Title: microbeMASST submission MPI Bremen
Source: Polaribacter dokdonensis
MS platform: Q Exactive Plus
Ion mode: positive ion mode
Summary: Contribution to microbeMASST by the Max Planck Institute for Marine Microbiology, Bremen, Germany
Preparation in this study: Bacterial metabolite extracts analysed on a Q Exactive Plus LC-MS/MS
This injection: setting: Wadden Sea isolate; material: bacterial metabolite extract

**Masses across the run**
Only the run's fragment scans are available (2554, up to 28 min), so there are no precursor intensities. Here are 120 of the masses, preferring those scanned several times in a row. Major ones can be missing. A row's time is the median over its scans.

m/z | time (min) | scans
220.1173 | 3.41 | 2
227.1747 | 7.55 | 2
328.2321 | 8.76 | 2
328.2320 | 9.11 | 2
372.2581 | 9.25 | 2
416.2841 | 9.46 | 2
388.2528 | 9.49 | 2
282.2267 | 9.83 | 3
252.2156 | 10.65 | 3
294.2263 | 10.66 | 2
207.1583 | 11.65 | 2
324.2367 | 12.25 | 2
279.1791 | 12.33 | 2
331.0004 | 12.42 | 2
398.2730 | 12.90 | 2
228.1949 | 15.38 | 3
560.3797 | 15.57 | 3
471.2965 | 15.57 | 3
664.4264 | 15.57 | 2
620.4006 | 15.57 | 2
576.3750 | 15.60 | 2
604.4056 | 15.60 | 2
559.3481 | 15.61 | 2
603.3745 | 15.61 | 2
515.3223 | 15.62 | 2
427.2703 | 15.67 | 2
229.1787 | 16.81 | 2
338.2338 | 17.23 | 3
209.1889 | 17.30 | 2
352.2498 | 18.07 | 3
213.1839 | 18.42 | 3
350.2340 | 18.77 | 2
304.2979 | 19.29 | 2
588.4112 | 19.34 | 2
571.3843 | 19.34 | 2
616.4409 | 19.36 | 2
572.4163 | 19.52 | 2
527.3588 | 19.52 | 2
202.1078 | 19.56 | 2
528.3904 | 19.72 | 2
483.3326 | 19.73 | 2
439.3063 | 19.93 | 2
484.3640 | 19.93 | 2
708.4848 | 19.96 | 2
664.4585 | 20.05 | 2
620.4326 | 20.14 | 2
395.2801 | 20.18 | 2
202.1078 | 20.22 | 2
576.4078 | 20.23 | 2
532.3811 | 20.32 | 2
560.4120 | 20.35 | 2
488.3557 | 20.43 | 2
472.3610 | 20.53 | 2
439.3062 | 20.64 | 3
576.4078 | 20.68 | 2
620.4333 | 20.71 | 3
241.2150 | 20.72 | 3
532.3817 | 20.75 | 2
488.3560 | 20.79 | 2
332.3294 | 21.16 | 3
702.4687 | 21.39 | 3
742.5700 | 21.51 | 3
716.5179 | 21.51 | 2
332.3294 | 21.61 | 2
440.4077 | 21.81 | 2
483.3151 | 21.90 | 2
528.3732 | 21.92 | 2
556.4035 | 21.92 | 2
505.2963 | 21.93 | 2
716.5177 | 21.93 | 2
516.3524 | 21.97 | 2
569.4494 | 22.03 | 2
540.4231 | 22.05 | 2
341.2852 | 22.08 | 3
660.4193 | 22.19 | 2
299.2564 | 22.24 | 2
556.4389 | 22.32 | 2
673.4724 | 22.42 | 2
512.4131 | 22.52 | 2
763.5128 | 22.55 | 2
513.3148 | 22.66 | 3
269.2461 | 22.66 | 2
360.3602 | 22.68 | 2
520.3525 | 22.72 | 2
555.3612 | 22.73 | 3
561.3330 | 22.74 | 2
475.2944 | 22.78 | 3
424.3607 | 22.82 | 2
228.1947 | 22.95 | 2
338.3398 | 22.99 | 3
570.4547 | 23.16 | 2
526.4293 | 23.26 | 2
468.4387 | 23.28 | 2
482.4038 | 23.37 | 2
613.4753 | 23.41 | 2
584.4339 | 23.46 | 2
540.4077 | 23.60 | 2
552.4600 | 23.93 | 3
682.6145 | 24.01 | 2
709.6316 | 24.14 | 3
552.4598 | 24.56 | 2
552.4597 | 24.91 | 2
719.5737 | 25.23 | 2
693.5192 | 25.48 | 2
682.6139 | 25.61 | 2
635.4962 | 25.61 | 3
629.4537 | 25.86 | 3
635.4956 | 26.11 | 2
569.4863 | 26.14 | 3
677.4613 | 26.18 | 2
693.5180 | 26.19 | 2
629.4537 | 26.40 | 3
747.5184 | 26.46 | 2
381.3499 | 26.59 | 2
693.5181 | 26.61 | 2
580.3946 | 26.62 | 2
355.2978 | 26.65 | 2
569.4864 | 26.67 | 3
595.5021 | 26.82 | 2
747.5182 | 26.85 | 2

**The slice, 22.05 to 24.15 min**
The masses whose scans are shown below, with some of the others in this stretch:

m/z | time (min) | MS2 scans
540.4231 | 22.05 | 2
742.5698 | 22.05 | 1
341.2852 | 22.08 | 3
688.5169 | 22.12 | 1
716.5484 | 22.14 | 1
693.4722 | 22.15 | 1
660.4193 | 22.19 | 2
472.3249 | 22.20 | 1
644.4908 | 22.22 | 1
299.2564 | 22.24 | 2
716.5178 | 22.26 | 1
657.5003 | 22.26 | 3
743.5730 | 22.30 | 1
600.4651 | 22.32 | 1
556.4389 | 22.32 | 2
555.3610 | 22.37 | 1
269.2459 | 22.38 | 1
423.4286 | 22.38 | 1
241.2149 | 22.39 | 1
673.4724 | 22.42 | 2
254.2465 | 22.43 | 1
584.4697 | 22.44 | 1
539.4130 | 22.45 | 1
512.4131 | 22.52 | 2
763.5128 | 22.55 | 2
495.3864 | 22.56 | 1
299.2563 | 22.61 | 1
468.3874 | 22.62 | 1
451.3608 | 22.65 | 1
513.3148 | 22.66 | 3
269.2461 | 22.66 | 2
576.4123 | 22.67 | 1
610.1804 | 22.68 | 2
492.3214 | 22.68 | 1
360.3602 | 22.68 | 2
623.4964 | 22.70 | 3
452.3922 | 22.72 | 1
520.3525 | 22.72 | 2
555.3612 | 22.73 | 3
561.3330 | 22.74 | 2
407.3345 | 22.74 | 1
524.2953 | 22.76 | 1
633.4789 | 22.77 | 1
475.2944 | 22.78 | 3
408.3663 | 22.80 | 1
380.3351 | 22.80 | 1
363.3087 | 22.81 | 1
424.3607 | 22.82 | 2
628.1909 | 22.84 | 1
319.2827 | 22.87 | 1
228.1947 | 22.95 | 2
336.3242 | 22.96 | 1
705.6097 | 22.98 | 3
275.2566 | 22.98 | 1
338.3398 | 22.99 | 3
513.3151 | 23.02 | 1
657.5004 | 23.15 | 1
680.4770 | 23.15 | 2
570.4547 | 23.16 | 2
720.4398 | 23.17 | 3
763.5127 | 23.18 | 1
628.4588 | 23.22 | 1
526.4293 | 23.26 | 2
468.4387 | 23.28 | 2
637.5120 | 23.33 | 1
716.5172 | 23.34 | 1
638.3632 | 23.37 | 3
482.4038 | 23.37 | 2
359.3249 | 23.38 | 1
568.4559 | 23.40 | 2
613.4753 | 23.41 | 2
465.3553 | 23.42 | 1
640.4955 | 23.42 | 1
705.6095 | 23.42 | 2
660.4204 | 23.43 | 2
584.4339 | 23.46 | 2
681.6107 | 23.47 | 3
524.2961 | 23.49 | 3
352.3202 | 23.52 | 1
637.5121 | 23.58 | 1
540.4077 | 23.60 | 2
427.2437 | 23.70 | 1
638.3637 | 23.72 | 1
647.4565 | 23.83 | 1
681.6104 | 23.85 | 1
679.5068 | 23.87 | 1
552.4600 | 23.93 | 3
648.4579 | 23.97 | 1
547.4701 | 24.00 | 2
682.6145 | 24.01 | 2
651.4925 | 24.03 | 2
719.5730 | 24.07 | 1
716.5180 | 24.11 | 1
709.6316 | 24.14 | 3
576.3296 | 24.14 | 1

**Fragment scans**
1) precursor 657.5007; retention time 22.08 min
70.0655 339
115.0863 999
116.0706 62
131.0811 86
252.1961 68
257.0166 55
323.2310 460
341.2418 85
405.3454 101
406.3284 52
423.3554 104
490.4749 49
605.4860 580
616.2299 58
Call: Best ion formula, uncertain: C36H69N2O8+. Confidence 0.78.
Assigned peaks: 70.0655: C4H8N+; 115.0863: C5H11N2O+; 116.0706: C5H10NO2+; 131.0811: C5H11N2O2+; 252.1961: C15H26NO2+; 341.2418: C18H33N2O4+; 405.3454: C25H45N2O2+

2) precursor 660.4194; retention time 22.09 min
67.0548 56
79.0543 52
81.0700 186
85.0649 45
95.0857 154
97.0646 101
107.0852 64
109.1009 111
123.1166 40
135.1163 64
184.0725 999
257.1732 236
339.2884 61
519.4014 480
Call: Best ion formula, uncertain: C34H63NO9P+. Confidence 0.67.
Assigned peaks: 67.0548: C5H7+; 79.0543: C6H7+; 81.0700: C6H9+; 85.0649: C5H9O+; 95.0857: C7H11+; 97.0646: C6H9O+; 107.0852: C8H11+; 109.1009: C8H13+; 123.1166: C9H15+; 135.1163: C10H15+; 184.0725: C5H15NO4P+; 339.2884: C21H39O3+

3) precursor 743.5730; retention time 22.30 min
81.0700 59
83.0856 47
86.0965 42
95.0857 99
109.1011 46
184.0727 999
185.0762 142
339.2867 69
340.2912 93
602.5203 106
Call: Small ions: 95.0857 C7H11+, 81.0700 C6H9+.

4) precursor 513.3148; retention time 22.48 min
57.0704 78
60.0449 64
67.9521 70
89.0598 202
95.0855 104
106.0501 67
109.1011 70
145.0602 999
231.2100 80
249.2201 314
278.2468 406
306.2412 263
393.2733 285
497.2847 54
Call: Likely formula C26H44N2O8 ([M+H]+, ion C26H45N2O8+). Confidence 0.81.
Assigned peaks: 57.0704: C4H9+; 60.0449: C2H6NO+; 89.0598: C4H9O2+; 95.0855: C7H11+; 106.0501: C3H8NO3+; 109.1011: C8H13+; 145.0602: C5H9N2O3+; 231.2100: C17H27+; 249.2201: C17H29O+; 278.2468: C18H32NO+; 306.2412: C19H32NO2+; 393.2733: C22H37N2O4+ (loss of C4H8O4); 497.2847: C25H41N2O8+ (loss of CH4)

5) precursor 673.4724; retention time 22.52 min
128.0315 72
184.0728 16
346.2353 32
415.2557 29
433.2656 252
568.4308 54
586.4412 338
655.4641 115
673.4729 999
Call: Likely formula C37H66N2O7 ([M+Na]+, ion C37H66N2NaO7+). Confidence 0.85. Class: Carboxylic acids and derivatives. This ion alone may not settle the call.
Assigned peaks: 128.0315: C3H7NNaO3+; 346.2353: C19H33NNaO3+; 415.2557: C22H36N2NaO4+; 433.2656: C22H38N2NaO5+; 586.4412: C34H61NNaO5+ (loss of C3H5NO2); 655.4641: C37H64N2NaO6+ (loss of H2O); 673.4729: C37H66N2NaO7+ (precursor)

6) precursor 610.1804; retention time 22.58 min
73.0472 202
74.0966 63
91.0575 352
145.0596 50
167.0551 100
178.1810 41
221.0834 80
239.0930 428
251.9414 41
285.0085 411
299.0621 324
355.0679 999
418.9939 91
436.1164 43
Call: Reads as siloxane background ion. Confidence 0.95.

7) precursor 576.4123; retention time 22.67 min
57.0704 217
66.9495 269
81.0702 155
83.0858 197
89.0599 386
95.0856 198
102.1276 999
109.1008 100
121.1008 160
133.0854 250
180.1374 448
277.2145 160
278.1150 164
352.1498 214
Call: Small ions: 121.1008 C9H13+, 109.1008 C8H13+, 102.1276 C6H16N+, 95.0856 C7H11+, 89.0599 C4H9O2+, 83.0858 C6H11+, 81.0702 C6H9+, 57.0704 C4H9+. Often a marker: 89.0599 (polyethylene glycol unit); isomers are possible.

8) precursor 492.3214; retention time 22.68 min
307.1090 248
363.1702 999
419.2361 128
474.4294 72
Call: Composition C28H47NO4P+; not identified further. This ion alone may not settle the call. Confidence 0.92.
Assigned peaks: 307.1090: C16H20O4P+ (loss of C12H27N); 363.1702: C20H28O4P+ (loss of C8H19N); 419.2361: C24H36O4P+ (loss of C4H11N)

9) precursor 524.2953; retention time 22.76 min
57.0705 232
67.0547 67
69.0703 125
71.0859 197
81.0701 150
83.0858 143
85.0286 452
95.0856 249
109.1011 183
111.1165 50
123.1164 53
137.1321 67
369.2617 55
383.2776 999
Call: Composition C24H47NO9P+; not identified further. Confidence 0.98. Class: Glycerophospholipids.
Assigned peaks: 57.0705: C4H9+; 67.0547: C5H7+; 69.0703: C5H9+; 71.0859: C5H11+; 81.0701: C6H9+; 83.0858: C6H11+; 85.0286: C4H5O2+; 95.0856: C7H11+; 109.1011: C8H13+; 111.1165: C8H15+; 123.1164: C9H15+; 137.1321: C10H17+; 369.2617: C21H37O5+ (loss of C3H10NO4P); 383.2776: C22H39O5+ (loss of C2H8NO4P)

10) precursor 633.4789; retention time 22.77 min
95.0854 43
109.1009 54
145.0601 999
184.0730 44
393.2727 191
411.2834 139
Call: Best ion formula, uncertain: C35H66N2NaO6+. This ion alone may not settle the call. Confidence 0.60.
Assigned peaks: 95.0854: C7H11+; 109.1009: C8H13+; 145.0601: C5H9N2O3+

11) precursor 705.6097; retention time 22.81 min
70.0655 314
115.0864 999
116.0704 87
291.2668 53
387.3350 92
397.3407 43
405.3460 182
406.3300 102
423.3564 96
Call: Likely formula C43H80N2O5 ([M+H]+, ion C43H81N2O5+). Confidence 0.95.
Possible structures for C43H80N2O5 [M+H]+ (probability): CCCCCCCCC=CCCCCCCCC(=O)OC(CCCCCCCC=CCCCCCCCC)CC(=O)NC(CCCN)C(=O)O (in silico) (0.19); CCCCCCCCC=CCCCCCCCC(=O)OC(C=CCCCCCCCC)CCCCCCCCC(=O)NC(CCCN)C(=O)O (0.06); none of these (0.75)
Assigned peaks: 70.0655: C4H8N+; 115.0864: C5H11N2O+; 116.0704: C5H10NO2+; 291.2668: C20H35O+; 387.3350: C25H43N2O+; 397.3407: C23H45N2O3+; 405.3460: C25H45N2O2+; 406.3300: C25H44NO3+; 423.3564: C25H47N2O3+

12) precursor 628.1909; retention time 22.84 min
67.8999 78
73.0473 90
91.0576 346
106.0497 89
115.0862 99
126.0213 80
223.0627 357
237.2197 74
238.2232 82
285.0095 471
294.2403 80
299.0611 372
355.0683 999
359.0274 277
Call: Reads as siloxane background ion. Confidence 0.95.

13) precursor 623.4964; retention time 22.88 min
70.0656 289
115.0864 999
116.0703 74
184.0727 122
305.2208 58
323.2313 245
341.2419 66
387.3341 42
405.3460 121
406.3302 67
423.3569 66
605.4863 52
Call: Likely formula C36H66N2O6 ([M+H]+, ion C36H67N2O6+). Confidence 0.97.
Assigned peaks: 70.0656: C4H8N+; 115.0864: C5H11N2O+; 116.0703: C5H10NO2+; 305.2208: C18H29N2O2+; 323.2313: C18H31N2O3+; 341.2419: C18H33N2O4+; 405.3460: C25H45N2O2+; 406.3302: C25H44NO3+; 423.3569: C25H47N2O3+; 605.4863: C36H65N2O5+ (loss of H2O)

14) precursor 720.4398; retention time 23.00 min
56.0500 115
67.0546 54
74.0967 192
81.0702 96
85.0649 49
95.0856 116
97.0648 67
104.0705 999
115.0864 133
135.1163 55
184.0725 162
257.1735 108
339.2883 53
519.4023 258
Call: A weak lead: PS 30:2;O, C36H66NO11P, [M+H]+. Confidence 0.51.
Assigned peaks: 56.0500: C3H6N+; 67.0546: C5H7+; 74.0967: C4H12N+; 81.0702: C6H9+; 85.0649: C5H9O+; 95.0856: C7H11+; 97.0648: C6H9O+; 104.0705: C4H10NO2+; 135.1163: C10H15+; 184.0725: C5H15NO4P+; 257.1735: C14H25O4+; 339.2883: C21H39O3+; 519.4023: C32H55O5+

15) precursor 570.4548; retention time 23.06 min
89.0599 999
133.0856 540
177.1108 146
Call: Likely formula C29H60O9 ([M+NH4]+, ion C29H64NO9+). Confidence 0.94.
Possible structures for C29H60O9 [M+NH4]+ (probability): CCCCCCCCCCCC(C)OCCOCCOCCOCCOCCOCCOCCOCCO (0.26); CCCCCCCCCCCCCOCCOCCOCCOCCOCCOCCOCCOCCO (0.14); CCCCCCCCCCC(CC)OCCOCCOCCOCCOCCOCCOCCOCCO (in silico) (0.04); CCCCCCC(CCCCCC)OCCOCCOCCOCCOCCOCCOCCOCCO (in silico) (0.03); none of these (0.53)
Assigned peaks: 89.0599: C4H9O2+; 133.0856: C6H13O3+

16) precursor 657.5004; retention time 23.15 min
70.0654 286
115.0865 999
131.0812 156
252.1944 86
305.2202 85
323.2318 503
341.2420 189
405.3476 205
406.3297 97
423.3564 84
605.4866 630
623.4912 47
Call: Best ion formula, uncertain: C36H69N2O8+. Confidence 0.78. Class: Carboxylic acids and derivatives.
Assigned peaks: 70.0654: C4H8N+; 115.0865: C5H11N2O+; 131.0812: C5H11N2O2+; 323.2318: C18H31N2O3+; 341.2420: C18H33N2O4+; 405.3476: C25H45N2O2+; 406.3297: C25H44NO3+; 423.3564: C25H47N2O3+

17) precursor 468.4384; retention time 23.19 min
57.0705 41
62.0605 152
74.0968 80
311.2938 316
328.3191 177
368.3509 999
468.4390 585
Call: Tentatively CCCCCCCCCCCCCCCCCC(=O)OCCN1C(C)(C)CC(O)CC1(C)C or a related isomer (C29H57NO3, [M+H]+). Confidence 0.70. Class: Fatty Acyls.
Assigned peaks: 57.0705: C4H9+; 62.0605: C2H8NO+; 74.0968: C4H12N+; 311.2938: C20H39O2+ (loss of C9H19NO); 368.3509: C23H46NO2+ (loss of C6H12O); 468.4390: C29H58NO3+ (precursor)

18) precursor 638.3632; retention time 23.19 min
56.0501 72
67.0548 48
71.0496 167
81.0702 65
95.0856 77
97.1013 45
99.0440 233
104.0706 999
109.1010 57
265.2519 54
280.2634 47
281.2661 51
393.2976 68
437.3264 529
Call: Best ion formula, uncertain: C30H57NO11P+. Confidence 0.51.
Assigned peaks: 56.0501: C3H6N+; 67.0548: C5H7+; 71.0496: C4H7O+; 81.0702: C6H9+; 95.0856: C7H11+; 97.1013: C7H13+; 99.0440: C5H7O2+; 104.0706: C4H10NO2+; 109.1010: C8H13+; 265.2519: C18H33O+; 280.2634: C18H34NO+; 437.3264: C26H45O5+

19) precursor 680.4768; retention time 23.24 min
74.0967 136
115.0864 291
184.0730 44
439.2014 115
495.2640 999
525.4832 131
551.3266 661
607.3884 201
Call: Composition C42H67NO4P+; not identified further. This ion alone may not settle the call. Confidence 0.91.
Assigned peaks: 184.0730: C5H15NO4P+; 439.2014: C26H32O4P+; 495.2640: C30H40O4P+ (loss of C12H27N); 551.3266: C34H48O4P+ (loss of C8H19N); 607.3884: C38H56O4P+ (loss of C4H11N)

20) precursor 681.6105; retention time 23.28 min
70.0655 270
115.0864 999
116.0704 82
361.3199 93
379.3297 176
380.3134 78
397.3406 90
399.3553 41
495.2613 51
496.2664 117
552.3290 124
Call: Likely formula C41H80N2O5 ([M+H]+, ion C41H81N2O5+). Confidence 1.00.
Possible structures for C41H80N2O5 [M+H]+ (probability): CCCCCCCCCCCCCCCCCC(=O)OC(CCCCCCCCCCCCCCC)CC(=O)NC(CCCN)C(=O)O (0.43); CCCCCCCCCCCCCCCCCC(=O)OC(CCCCCCCCC)CCCCCCCC(=O)NC(CCCN)C(=O)O (0.06); none of these (0.51)
Assigned peaks: 70.0655: C4H8N+; 115.0864: C5H11N2O+; 116.0704: C5H10NO2+; 361.3199: C23H41N2O+; 397.3406: C23H45N2O3+

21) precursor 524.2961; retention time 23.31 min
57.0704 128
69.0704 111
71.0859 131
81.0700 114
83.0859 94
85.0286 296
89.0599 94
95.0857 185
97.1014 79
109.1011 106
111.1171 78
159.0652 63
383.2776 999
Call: Composition C24H47NO9P+; not identified further. Confidence 0.98.
Assigned peaks: 57.0704: C4H9+; 69.0704: C5H9+; 71.0859: C5H11+; 81.0700: C6H9+; 83.0859: C6H11+; 85.0286: C4H5O2+; 89.0599: C4H9O2+; 95.0857: C7H11+; 97.1014: C7H13+; 109.1011: C8H13+; 111.1171: C8H15+; 159.0652: C7H11O4+; 383.2776: C22H39O5+ (loss of C2H8NO4P)

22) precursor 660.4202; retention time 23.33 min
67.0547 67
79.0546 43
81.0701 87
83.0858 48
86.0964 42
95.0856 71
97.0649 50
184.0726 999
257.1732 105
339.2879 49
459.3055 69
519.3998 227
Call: Small ions: 97.0649 C6H9O+, 95.0856 C7H11+, 81.0701 C6H9+, 67.0547 C5H7+.

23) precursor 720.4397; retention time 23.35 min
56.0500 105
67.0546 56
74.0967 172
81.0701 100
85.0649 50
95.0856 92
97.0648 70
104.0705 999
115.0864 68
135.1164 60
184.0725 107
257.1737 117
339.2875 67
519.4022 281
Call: A weak lead: PS 30:2;O, C36H66NO11P, [M+H]+. Confidence 0.51.
Assigned peaks: 56.0500: C3H6N+; 67.0546: C5H7+; 74.0967: C4H12N+; 81.0701: C6H9+; 85.0649: C5H9O+; 95.0856: C7H11+; 97.0648: C6H9O+; 104.0705: C4H10NO2+; 135.1164: C10H15+; 184.0725: C5H15NO4P+; 257.1737: C14H25O4+; 519.4022: C32H55O5+

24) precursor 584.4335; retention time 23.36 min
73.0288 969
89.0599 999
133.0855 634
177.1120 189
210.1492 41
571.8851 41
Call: Composition C29H62NO10+; not identified further. Confidence 0.94.
Assigned peaks: 73.0288: C3H5O2+; 89.0599: C4H9O2+; 133.0855: C6H13O3+; 177.1120: C8H17O4+; 210.1492: C12H20NO2+

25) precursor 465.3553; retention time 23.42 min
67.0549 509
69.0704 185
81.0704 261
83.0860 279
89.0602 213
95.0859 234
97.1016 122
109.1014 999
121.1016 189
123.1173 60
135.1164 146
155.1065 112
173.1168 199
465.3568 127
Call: Best ion formula, uncertain: C28H49O5+. Possibly formed in the source. Confidence 0.76.
Assigned peaks: 67.0549: C5H7+; 69.0704: C5H9+; 81.0704: C6H9+; 83.0860: C6H11+; 95.0859: C7H11+; 97.1016: C7H13+; 109.1014: C8H13+; 121.1016: C9H13+; 123.1173: C9H15+; 135.1164: C10H15+; 155.1065: C9H15O2+; 173.1168: C9H17O3+; 465.3568: C28H49O5+ (precursor)

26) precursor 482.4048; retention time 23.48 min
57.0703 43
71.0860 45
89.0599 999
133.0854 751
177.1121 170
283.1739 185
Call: Likely formula C25H52O7 ([M+NH4]+, ion C25H56NO7+). Confidence 0.92. Class: Organooxygen compounds.
Possible structures for C25H52O7 [M+NH4]+ (probability): CCCCCCCCCCCCCOCCOCCOCCOCCOCCOCCO (0.28); CCCCCCCCCCCC(C)OCCOCCOCCOCCOCCOCCO (in silico) (0.06); none of these (0.66)
Assigned peaks: 57.0703: C4H9+; 71.0860: C5H11+; 283.1739: C12H27O7+ (loss of C13H29N)

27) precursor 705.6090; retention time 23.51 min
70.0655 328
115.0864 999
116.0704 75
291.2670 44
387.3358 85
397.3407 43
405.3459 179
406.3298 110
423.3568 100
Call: Likely formula C43H80N2O5 ([M+H]+, ion C43H81N2O5+). Confidence 0.95.
Possible structures for C43H80N2O5 [M+H]+ (probability): CCCCCCCCC=CCCCCCCCC(=O)OC(CCCCCCCC=CCCCCCCCC)CC(=O)NC(CCCN)C(=O)O (in silico) (0.19); CCCCCCCCC=CCCCCCCCC(=O)OC(C=CCCCCCCCC)CCCCCCCCC(=O)NC(CCCN)C(=O)O (0.06); none of these (0.75)
Assigned peaks: 70.0655: C4H8N+; 115.0864: C5H11N2O+; 116.0704: C5H10NO2+; 291.2670: C20H35O+; 387.3358: C25H43N2O+; 397.3407: C23H45N2O3+; 405.3459: C25H45N2O2+; 406.3298: C25H44NO3+; 423.3568: C25H47N2O3+

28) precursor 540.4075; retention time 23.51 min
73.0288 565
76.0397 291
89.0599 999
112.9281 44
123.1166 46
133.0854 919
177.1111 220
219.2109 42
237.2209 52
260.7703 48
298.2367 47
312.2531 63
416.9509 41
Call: Composition C27H58NO9+; not identified further. Confidence 0.98.
Assigned peaks: 73.0288: C3H5O2+; 89.0599: C4H9O2+; 123.1166: C9H15+; 133.0854: C6H13O3+; 177.1111: C8H17O4+; 219.2109: C16H27+; 237.2209: C16H29O+

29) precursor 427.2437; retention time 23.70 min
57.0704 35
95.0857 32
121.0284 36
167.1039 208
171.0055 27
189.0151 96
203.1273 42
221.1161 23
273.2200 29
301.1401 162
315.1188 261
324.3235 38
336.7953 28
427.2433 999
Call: Likely formula C24H36O5 ([M+Na]+, ion C24H36NaO5+). Confidence 0.95. Class: Benzene and substituted derivatives.
Possible structures for C24H36O5 [M+Na]+ (probability): CCCCC(CC)COC(=O)c1ccccc1C(=O)OCC(CC)CCC(C)=O (in silico) (0.08); 2-O-octanoyl 1-O-octyl benzene-1,2-dicarboxylate, CCCCCCCCOC(=O)c1ccccc1C(=O)OC(=O)CCCCCCC (0.05); none of these (0.87)
Assigned peaks: 57.0704: C4H9+; 95.0857: C7H11+; 121.0284: C7H5O2+; 167.1039: C8H16NaO2+; 189.0151: C8H6NaO4+; 203.1273: C10H19O4+; 221.1161: C13H17O3+; 273.2200: C19H29O+ (loss of C5H7NaO4); 301.1401: C16H22NaO4+ (loss of C8H14O); 315.1188: C16H20NaO5+ (loss of C8H16); 427.2433: C24H36NaO5+ (precursor)

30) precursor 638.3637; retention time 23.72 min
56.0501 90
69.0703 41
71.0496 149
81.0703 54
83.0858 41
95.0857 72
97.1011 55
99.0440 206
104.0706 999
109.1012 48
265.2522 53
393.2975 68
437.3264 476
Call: Best ion formula, uncertain: C30H57NO11P+. Confidence 0.51.
Assigned peaks: 56.0501: C3H6N+; 69.0703: C5H9+; 71.0496: C4H7O+; 81.0703: C6H9+; 83.0858: C6H11+; 95.0857: C7H11+; 97.1011: C7H13+; 99.0440: C5H7O2+; 104.0706: C4H10NO2+; 109.1012: C8H13+; 265.2522: C18H33O+; 437.3264: C26H45O5+

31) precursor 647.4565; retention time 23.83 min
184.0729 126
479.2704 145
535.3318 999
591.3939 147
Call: [M+H]+ of C42H63O3P, probably Irgafos 168, CC(C)(C)c1ccc(OP(Oc2ccc(C(C)(C)C)cc2C(C)(C)C)Oc2ccc(C(C)(C)C)cc2C(C)(C)C)c(C(C)(C)C)c1. Confidence 0.82. Class: Benzene and substituted derivatives.
Possible structures for C42H63O3P [M+H]+ (probability): Irgafos 168, CC(C)(C)c1ccc(OP(Oc2ccc(C(C)(C)C)cc2C(C)(C)C)Oc2ccc(C(C)(C)C)cc2C(C)(C)C)c(C(C)(C)C)c1 (0.82); none of these (0.18)
Assigned peaks: 479.2704: C30H40O3P+ (loss of C12H24); 535.3318: C34H48O3P+ (loss of C8H16); 591.3939: C38H56O3P+ (loss of C4H8)

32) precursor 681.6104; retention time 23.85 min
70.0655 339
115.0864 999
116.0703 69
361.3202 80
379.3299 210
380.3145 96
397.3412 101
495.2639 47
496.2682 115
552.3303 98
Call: Likely formula C41H80N2O5 ([M+H]+, ion C41H81N2O5+). Confidence 1.00. Class: Carboxylic acids and derivatives.
Possible structures for C41H80N2O5 [M+H]+ (probability): CCCCCCCCCCCCCCCCCC(=O)OC(CCCCCCCCCCCCCCC)CC(=O)NC(CCCN)C(=O)O (0.43); CCCCCCCCCCCCCCCCCC(=O)OC(CCCCCCCCC)CCCCCCCC(=O)NC(CCCN)C(=O)O (0.06); none of these (0.51)
Assigned peaks: 70.0655: C4H8N+; 115.0864: C5H11N2O+; 116.0703: C5H10NO2+; 361.3202: C23H41N2O+; 380.3145: C23H42NO3+; 397.3412: C23H45N2O3+

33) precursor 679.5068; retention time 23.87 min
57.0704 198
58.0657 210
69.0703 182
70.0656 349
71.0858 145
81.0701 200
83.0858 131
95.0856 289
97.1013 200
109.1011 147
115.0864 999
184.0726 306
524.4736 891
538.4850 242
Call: Best ion formula, uncertain: C36H73NO8P+. The selected precursor is its M+1 isotope peak. Confidence 0.64.

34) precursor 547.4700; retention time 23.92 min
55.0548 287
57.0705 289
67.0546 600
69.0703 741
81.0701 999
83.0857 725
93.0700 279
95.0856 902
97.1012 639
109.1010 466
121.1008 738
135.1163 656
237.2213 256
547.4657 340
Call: Best ion formula, uncertain: C35H63O4+.
Assigned peaks: 55.0548: C4H7+; 57.0705: C4H9+; 67.0546: C5H7+; 69.0703: C5H9+; 81.0701: C6H9+; 83.0857: C6H11+; 93.0700: C7H9+; 95.0856: C7H11+; 97.1012: C7H13+; 109.1010: C8H13+; 121.1008: C9H13+; 135.1163: C10H15+; 237.2213: C16H29O+; 547.4657: C35H63O4+ (precursor)

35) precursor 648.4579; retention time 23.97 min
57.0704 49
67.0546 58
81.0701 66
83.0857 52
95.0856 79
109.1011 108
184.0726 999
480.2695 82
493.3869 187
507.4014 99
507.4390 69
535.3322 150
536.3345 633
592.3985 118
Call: Best ion formula, uncertain: C34H67NO8P+. This scan alone may not settle the call. Confidence 0.71.
Assigned peaks: 57.0704: C4H9+; 67.0546: C5H7+; 81.0701: C6H9+; 83.0857: C6H11+; 95.0856: C7H11+; 109.1011: C8H13+; 184.0726: C5H15NO4P+; 493.3869: C30H53O5+; 507.4390: C32H59O4+ (loss of C2H8NO4P); 536.3345: C26H51NO8P+ (loss of C8H16); 592.3985: C30H59NO8P+ (loss of C4H8)

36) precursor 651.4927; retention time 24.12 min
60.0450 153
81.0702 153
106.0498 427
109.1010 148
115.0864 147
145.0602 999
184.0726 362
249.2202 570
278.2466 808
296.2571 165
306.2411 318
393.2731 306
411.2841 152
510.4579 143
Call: Small ions: 145.0602 C5H9N2O3+, 115.0864 C5H11N2O+, 109.1010 C8H13+, 106.0498 C3H8NO3+, 81.0702 C6H9+, 60.0450 C2H6NO+. Formula candidates: C37H67N2O7+, score 0.12.

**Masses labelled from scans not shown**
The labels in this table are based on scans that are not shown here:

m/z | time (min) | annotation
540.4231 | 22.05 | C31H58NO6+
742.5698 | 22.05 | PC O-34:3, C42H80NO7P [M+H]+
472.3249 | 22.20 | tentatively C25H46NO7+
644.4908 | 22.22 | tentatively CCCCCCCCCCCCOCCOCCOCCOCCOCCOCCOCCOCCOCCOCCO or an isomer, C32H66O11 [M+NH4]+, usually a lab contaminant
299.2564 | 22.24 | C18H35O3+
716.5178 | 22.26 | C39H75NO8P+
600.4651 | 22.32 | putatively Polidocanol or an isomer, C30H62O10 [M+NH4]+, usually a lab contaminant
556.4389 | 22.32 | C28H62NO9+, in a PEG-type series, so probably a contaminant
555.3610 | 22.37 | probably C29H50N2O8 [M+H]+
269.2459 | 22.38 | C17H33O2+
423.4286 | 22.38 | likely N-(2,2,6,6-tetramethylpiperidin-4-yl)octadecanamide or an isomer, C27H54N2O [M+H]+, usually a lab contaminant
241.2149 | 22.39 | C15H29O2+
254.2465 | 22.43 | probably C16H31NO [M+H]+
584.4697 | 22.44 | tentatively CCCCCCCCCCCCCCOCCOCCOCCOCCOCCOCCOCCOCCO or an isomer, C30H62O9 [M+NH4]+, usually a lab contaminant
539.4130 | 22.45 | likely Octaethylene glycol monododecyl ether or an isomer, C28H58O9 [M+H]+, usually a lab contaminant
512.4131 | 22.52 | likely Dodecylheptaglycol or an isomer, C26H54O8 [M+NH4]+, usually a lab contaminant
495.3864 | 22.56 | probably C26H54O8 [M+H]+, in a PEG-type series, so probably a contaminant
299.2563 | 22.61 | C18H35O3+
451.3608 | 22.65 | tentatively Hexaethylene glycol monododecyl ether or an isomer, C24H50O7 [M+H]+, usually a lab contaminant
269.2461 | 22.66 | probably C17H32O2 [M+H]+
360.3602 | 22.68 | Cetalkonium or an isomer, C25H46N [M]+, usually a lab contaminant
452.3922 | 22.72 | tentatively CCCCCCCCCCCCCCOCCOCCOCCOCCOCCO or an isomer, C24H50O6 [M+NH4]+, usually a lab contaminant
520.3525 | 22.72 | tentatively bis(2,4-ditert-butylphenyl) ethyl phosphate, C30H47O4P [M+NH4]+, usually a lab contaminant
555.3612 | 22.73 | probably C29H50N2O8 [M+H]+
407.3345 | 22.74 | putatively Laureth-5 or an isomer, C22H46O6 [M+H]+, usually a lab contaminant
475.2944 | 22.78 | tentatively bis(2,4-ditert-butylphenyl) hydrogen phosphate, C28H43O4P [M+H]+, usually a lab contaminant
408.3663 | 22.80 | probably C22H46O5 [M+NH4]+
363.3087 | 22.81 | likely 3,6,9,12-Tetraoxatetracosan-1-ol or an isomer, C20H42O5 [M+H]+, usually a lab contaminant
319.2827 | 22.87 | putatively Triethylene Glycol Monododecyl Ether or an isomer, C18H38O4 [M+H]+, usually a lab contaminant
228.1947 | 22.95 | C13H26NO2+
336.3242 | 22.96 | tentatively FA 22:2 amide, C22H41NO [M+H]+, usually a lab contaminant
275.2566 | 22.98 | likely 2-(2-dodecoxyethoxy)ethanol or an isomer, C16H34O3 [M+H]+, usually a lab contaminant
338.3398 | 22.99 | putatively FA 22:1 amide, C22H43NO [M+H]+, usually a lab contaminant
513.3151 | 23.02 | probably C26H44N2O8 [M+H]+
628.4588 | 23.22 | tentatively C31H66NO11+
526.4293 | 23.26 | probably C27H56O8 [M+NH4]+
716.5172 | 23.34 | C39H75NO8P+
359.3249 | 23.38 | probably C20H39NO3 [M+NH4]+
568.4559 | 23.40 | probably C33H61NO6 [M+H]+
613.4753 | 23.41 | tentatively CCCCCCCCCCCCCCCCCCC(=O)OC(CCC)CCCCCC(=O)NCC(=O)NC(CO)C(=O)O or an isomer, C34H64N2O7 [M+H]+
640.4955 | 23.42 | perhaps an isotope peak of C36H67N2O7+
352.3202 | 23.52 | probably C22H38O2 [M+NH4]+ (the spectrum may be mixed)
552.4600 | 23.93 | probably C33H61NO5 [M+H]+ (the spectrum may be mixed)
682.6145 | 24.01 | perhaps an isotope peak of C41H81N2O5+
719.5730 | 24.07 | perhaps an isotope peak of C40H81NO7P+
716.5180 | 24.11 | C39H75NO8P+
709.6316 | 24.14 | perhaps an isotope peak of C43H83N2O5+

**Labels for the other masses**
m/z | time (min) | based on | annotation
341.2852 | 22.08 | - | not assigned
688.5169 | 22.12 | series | probably an ethoxylated polymer, in a series 44.026 Da apart in neutral mass
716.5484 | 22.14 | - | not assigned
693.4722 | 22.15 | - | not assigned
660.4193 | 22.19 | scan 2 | tentatively C34H63NO9P+
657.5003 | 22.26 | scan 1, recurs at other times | tentatively C36H69N2O8+ (perhaps background, or a peak's tail)
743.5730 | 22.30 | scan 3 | not assigned
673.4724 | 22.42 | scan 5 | probably C37H66N2O7 [M+Na]+
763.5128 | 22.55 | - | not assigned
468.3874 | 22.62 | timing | probably [M+NH4]+ of the molecule that gives 451.3608 (tentatively Hexaethylene glycol monododecyl ether or an isomer), usually a lab contaminant
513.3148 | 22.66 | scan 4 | probably C26H44N2O8 [M+H]+
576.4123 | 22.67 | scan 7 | not assigned
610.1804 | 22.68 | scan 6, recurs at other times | probably a siloxane background ion (perhaps background, or a peak's tail)
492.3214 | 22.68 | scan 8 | probably C28H47NO4P+
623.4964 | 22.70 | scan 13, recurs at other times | probably C36H66N2O6 [M+H]+ (perhaps background, or a peak's tail)
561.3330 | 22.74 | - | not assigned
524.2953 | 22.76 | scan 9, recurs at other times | C24H47NO9P+ (perhaps background, or a peak's tail)
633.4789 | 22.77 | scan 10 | tentatively C35H66N2NaO6+
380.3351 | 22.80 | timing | probably [M+NH4]+ of the molecule that gives 363.3087 (likely 3,6,9,12-Tetraoxatetracosan-1-ol or an isomer), usually a lab contaminant
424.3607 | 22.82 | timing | probably [M+NH4]+ of the molecule that gives 407.3345 (putatively Laureth-5 or an isomer), usually a lab contaminant
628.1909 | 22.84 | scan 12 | probably a siloxane background ion
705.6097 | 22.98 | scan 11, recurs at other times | probably C43H80N2O5 [M+H]+ (perhaps background, or a peak's tail)
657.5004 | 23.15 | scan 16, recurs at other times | tentatively C36H69N2O8+ (perhaps background, or a peak's tail)
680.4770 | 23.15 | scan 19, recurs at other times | probably C42H67NO4P+ (perhaps background, or a peak's tail)
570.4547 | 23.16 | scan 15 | probably C29H60O9 [M+NH4]+
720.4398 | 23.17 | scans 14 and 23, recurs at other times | tentatively PS 30:2;O, C36H66NO11P [M+H]+ (perhaps background, or a peak's tail)
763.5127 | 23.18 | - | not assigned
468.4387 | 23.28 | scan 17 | tentatively CCCCCCCCCCCCCCCCCC(=O)OCCN1C(C)(C)CC(O)CC1(C)C or an isomer, C29H57NO3 [M+H]+, usually a lab contaminant
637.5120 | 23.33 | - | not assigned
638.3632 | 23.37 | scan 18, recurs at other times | tentatively C30H57NO11P+ (perhaps background, or a peak's tail)
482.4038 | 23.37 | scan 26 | probably C25H52O7 [M+NH4]+
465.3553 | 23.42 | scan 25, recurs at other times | tentatively C28H49O5+ (perhaps background, or a peak's tail)
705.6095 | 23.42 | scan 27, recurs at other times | probably C43H80N2O5 [M+H]+ (perhaps background, or a peak's tail)
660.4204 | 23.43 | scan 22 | not assigned
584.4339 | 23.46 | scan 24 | C29H62NO10+
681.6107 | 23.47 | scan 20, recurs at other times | probably C41H80N2O5 [M+H]+ (perhaps background, or a peak's tail)
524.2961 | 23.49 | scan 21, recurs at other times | C24H47NO9P+ (perhaps background, or a peak's tail)
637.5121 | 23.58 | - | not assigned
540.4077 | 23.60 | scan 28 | C27H58NO9+
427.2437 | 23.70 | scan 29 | probably C24H36O5 [M+Na]+
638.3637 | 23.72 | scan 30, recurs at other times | tentatively C30H57NO11P+ (perhaps background, or a peak's tail)
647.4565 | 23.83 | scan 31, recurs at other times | likely Irgafos 168, C42H63O3P [M+H]+, usually a lab contaminant (perhaps background, or a peak's tail)
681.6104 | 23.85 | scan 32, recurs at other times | probably C41H80N2O5 [M+H]+ (perhaps background, or a peak's tail)
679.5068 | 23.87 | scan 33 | perhaps an isotope peak of C36H73NO8P+
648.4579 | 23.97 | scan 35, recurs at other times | tentatively C34H67NO8P+ (perhaps background, or a peak's tail)
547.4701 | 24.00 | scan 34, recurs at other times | tentatively C35H63O4+ (perhaps background, or a peak's tail)
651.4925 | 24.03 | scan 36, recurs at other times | not assigned (perhaps background, or a peak's tail)
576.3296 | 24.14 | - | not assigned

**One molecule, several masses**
- At 22.65 min, 2 masses probably come from one molecule, tentatively Hexaethylene glycol monododecyl ether or an isomer (C24H50O7), usually a lab contaminant: 451.3608 [M+H]+ and 468.3874 [M+NH4]+.
- At 22.74 min, 2 masses probably come from one molecule, putatively Laureth-5 or an isomer (C22H46O6), usually a lab contaminant: 407.3345 [M+H]+ and 424.3607 [M+NH4]+.
- At 22.81 min, 2 masses probably come from one molecule, likely 3,6,9,12-Tetraoxatetracosan-1-ol or an isomer (C20H42O5), usually a lab contaminant: 363.3087 [M+H]+ and 380.3351 [M+NH4]+.